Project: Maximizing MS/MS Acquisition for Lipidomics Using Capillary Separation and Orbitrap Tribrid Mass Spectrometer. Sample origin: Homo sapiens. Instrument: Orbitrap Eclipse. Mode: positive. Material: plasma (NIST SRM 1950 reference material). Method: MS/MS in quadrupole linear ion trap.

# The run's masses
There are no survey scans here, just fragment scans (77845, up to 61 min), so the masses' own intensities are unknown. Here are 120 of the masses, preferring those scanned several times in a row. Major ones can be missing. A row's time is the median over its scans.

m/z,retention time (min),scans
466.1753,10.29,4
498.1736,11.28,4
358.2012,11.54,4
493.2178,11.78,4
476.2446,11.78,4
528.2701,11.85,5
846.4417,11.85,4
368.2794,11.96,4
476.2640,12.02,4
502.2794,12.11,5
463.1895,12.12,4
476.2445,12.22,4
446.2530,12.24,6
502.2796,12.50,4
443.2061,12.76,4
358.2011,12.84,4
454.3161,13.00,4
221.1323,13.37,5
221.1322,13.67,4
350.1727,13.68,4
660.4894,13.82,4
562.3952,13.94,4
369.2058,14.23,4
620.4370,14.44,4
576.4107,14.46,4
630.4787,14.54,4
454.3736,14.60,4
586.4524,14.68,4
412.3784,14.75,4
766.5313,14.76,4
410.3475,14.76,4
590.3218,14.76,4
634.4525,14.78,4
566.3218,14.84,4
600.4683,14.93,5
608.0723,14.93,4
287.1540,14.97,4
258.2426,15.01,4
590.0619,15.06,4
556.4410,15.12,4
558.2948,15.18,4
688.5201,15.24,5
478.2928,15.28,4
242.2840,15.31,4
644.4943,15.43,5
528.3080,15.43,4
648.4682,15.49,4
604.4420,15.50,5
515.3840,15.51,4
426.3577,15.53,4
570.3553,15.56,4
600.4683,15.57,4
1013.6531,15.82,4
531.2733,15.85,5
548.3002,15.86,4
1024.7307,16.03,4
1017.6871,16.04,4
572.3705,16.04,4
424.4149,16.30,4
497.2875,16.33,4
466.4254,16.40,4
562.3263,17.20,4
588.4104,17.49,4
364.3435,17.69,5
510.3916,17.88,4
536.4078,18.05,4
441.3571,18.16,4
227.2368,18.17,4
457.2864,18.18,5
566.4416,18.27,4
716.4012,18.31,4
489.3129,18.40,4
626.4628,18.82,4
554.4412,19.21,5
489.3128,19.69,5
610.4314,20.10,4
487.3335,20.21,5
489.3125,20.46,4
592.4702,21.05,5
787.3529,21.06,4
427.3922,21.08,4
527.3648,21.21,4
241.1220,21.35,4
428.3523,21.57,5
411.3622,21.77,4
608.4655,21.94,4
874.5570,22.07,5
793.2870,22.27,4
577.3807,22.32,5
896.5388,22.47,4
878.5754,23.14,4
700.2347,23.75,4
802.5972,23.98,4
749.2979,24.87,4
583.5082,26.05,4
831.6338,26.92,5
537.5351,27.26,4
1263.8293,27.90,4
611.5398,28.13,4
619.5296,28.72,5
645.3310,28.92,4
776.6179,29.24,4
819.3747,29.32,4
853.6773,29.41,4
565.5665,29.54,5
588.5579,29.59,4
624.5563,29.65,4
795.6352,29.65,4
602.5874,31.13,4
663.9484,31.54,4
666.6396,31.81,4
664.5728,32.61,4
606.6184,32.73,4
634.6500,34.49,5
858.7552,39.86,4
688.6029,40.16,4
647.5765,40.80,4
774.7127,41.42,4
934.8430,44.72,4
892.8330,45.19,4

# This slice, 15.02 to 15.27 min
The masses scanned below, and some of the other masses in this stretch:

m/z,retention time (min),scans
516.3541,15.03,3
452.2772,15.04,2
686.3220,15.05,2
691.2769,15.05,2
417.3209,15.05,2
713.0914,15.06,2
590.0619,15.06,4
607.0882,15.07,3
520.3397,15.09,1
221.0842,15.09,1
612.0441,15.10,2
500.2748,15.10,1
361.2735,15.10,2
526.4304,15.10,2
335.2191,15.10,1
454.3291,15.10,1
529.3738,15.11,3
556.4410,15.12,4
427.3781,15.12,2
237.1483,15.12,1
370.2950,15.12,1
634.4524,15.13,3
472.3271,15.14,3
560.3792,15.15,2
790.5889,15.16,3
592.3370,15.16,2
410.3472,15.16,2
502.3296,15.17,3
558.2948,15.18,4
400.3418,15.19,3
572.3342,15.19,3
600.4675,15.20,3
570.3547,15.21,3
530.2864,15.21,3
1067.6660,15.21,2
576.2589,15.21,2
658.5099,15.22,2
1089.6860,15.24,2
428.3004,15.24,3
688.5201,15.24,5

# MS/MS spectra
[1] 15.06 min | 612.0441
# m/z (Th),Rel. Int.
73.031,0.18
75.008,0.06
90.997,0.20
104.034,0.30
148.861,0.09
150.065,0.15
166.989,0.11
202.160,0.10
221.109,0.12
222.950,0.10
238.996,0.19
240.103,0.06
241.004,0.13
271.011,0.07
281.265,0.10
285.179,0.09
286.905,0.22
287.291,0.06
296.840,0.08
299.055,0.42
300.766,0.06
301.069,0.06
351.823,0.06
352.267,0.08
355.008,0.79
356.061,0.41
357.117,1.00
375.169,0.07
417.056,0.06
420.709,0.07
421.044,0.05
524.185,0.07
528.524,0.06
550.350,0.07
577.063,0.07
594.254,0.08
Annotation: Formula: undetermined. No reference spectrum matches.

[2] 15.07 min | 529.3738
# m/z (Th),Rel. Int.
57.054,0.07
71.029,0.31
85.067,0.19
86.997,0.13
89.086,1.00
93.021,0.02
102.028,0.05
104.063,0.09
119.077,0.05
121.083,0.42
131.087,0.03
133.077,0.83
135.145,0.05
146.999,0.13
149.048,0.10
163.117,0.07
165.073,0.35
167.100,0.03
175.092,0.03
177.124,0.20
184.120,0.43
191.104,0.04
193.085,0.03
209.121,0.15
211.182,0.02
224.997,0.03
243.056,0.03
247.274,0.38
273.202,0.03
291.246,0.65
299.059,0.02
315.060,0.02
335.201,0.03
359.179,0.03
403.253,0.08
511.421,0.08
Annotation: Ion formula C29H53O8+; adduct and structure open. This scan alone may not settle the call. Much of the strong signal is not assigned to this ion.

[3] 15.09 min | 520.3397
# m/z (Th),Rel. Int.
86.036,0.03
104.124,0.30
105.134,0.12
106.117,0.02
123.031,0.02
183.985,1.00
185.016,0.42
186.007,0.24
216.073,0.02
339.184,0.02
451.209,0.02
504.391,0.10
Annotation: Ion formula C26H51NO7P+; adduct and structure open. This scan alone may not settle the call. Much of the strong signal is not assigned to this ion.

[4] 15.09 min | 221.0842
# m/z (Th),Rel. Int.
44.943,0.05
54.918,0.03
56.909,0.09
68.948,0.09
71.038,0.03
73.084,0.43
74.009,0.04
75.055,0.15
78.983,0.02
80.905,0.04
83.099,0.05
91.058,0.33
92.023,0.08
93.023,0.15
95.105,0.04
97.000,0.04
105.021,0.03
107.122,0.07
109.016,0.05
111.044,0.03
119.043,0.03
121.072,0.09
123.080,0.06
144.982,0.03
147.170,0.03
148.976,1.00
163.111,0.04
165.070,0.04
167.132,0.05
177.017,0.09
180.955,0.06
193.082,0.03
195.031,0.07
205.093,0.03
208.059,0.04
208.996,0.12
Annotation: Formula: undetermined. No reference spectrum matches.

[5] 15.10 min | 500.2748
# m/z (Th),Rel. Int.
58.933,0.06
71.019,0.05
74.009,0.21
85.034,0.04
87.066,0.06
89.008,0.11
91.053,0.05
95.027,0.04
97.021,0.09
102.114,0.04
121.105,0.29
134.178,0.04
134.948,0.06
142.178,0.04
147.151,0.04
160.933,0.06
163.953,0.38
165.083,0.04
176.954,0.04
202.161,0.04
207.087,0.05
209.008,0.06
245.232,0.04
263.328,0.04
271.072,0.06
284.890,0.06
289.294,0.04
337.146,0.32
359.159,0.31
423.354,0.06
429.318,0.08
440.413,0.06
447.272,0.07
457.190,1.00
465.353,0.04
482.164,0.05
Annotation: Best ion formula, uncertain: C23H44NNaO7P+. This ion alone may not settle the call. Much of the strong signal is not assigned to this ion.

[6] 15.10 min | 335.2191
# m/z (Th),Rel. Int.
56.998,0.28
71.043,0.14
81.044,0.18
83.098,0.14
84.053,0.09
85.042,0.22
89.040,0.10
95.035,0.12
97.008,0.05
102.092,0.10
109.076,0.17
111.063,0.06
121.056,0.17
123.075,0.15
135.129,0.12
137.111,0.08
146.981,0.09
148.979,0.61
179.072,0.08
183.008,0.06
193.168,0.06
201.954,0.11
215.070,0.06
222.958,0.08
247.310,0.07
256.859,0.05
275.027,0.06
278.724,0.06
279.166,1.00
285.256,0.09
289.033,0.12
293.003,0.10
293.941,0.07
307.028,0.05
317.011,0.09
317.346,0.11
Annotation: Formula: undetermined. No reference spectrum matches.

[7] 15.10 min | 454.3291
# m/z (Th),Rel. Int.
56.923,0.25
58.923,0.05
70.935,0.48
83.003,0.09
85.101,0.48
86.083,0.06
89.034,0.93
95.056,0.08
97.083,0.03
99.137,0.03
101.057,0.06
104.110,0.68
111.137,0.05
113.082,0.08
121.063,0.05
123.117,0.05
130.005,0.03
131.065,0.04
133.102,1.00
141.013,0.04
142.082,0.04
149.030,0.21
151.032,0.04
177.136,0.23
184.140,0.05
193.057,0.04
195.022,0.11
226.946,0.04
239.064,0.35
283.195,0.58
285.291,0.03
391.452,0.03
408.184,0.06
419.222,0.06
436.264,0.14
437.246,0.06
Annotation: Formula: undetermined. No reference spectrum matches.

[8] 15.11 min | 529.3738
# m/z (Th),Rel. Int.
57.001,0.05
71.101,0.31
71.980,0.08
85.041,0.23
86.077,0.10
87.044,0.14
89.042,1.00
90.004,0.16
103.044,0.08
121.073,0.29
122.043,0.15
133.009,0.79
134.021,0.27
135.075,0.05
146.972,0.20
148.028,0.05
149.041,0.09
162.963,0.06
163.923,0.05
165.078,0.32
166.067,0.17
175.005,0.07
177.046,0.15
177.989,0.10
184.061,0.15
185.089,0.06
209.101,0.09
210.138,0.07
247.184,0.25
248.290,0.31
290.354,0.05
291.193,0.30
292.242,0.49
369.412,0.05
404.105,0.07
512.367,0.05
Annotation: Ion formula C29H53O8+; adduct and structure open. This scan alone may not settle the call. Much of the strong signal is not assigned to this ion.

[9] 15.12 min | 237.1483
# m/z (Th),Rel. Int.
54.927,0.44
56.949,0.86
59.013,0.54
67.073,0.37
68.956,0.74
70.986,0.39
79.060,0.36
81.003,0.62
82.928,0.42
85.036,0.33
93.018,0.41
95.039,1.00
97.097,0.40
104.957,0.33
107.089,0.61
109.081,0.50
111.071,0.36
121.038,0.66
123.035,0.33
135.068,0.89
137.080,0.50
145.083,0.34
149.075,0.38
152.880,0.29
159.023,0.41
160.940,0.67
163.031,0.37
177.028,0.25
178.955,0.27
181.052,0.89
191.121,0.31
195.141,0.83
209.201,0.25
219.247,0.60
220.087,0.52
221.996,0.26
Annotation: Formula: undetermined. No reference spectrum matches.

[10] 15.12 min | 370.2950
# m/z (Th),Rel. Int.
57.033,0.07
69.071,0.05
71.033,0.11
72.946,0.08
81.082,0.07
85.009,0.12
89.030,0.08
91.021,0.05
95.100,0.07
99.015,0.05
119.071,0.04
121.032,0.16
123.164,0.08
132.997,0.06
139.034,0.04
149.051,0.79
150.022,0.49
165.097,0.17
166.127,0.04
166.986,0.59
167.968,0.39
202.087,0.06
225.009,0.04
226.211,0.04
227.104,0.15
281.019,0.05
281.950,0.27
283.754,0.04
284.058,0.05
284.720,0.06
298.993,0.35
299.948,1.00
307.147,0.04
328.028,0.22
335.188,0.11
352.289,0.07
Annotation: Best ion formula, uncertain: C21H40NO4+. Much of the strong signal is not assigned to this ion.

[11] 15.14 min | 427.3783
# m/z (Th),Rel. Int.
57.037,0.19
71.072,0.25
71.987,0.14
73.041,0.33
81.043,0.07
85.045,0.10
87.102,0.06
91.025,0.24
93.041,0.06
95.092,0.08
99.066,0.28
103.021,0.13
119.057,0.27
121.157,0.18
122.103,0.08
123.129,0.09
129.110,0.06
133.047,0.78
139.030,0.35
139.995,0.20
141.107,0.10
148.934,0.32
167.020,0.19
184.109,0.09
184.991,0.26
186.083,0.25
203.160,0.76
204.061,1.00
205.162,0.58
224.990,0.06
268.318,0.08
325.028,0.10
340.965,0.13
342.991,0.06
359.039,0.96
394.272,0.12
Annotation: Ion formula C26H51O4+; adduct and structure open. This scan alone may not settle the call. Much of the strong signal is not assigned to this ion.

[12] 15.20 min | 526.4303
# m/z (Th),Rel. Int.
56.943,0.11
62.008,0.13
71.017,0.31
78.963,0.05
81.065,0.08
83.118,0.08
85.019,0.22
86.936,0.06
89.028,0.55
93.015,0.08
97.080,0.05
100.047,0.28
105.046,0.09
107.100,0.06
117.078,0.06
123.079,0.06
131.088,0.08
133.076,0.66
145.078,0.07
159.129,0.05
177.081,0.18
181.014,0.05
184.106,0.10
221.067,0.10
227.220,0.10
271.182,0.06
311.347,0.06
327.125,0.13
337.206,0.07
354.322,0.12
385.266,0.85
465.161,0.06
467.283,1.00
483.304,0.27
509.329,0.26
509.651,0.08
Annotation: Best ion formula, uncertain: C27H60NO8+. This scan alone may not settle the call. Much of the strong signal is not assigned to this ion.

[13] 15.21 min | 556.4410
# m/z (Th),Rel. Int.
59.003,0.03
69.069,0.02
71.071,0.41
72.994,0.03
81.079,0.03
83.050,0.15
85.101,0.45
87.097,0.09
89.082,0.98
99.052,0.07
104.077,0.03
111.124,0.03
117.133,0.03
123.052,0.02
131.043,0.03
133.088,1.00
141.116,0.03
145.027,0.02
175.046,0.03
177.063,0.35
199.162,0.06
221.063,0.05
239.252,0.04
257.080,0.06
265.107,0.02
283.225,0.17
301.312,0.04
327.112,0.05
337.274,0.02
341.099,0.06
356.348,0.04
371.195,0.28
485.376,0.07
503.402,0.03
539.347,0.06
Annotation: Best ion formula, uncertain: C28H62NO9+. Estimated probability 0.90.
Annotated peaks:
85.101 C6H13+
283.225 C17H31O3+

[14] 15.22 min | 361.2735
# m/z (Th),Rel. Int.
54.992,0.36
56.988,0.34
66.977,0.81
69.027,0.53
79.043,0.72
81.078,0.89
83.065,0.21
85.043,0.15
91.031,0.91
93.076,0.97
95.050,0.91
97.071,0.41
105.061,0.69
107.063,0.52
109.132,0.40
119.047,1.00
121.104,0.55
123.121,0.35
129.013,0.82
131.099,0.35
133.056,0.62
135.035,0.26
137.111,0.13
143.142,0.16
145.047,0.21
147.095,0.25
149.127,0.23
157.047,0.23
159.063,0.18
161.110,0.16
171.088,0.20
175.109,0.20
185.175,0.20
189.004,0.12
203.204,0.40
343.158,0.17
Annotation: Best ion formula, uncertain: C23H37O3+. This scan alone may not settle the call. Much of the strong signal is not assigned to this ion.

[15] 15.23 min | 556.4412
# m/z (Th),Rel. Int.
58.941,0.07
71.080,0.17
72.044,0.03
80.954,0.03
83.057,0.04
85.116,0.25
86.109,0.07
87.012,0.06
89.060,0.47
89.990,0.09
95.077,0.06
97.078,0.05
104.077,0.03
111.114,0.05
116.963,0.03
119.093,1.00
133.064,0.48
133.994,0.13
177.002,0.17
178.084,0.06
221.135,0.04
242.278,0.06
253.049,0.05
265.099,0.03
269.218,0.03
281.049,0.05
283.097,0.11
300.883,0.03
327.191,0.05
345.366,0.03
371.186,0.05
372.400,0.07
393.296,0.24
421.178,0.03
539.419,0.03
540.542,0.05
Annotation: Best ion formula, uncertain: C28H62NO9+. This scan alone may not settle the call. Estimated probability 0.88.
Annotated peaks:
89.060 C4H9O2+
133.064 C9H9O+

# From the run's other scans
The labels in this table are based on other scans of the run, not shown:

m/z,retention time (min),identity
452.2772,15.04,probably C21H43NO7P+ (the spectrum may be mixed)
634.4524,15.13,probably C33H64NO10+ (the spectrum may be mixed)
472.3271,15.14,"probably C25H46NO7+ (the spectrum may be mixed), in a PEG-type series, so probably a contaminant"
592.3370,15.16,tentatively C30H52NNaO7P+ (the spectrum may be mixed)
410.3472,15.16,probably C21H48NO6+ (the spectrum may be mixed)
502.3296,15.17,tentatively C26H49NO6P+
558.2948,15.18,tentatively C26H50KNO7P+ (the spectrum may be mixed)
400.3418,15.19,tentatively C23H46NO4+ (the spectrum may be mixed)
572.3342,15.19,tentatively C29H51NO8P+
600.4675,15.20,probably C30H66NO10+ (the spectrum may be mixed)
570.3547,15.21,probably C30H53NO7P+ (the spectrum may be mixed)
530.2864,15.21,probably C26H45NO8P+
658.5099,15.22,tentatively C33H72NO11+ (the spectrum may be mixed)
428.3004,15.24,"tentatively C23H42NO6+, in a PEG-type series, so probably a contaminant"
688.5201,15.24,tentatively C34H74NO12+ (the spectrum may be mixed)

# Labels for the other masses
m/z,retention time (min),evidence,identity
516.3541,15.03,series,"probably an ethoxylated polymer, one of a series with steps of C2H4O"
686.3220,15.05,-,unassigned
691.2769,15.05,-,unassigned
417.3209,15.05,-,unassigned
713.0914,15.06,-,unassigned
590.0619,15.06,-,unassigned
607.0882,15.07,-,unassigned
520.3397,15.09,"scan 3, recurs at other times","probably C26H51NO7P+ (the spectrum may be mixed) (perhaps background, or a peak's tail)"
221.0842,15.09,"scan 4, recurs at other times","unassigned (perhaps background, or a peak's tail)"
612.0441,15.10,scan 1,unassigned
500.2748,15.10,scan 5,tentatively C23H44NNaO7P+ (the spectrum may be mixed)
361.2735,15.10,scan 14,tentatively C23H37O3+ (the spectrum may be mixed)
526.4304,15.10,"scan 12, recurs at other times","tentatively C27H60NO8+ (the spectrum may be mixed) (perhaps background, or a peak's tail)"
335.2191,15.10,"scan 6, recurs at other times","unassigned (perhaps background, or a peak's tail)"
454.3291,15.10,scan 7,unassigned
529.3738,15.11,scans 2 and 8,probably C29H53O8+ (the spectrum may be mixed)
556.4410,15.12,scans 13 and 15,tentatively C28H62NO9+
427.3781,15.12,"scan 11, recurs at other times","probably C26H51O4+ (the spectrum may be mixed) (perhaps background, or a peak's tail)"
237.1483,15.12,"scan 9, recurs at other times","unassigned (perhaps background, or a peak's tail)"
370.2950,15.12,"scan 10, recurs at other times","tentatively C21H40NO4+ (the spectrum may be mixed) (perhaps background, or a peak's tail)"
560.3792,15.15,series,"probably an ethoxylated polymer, one of a series with steps of C2H4O"
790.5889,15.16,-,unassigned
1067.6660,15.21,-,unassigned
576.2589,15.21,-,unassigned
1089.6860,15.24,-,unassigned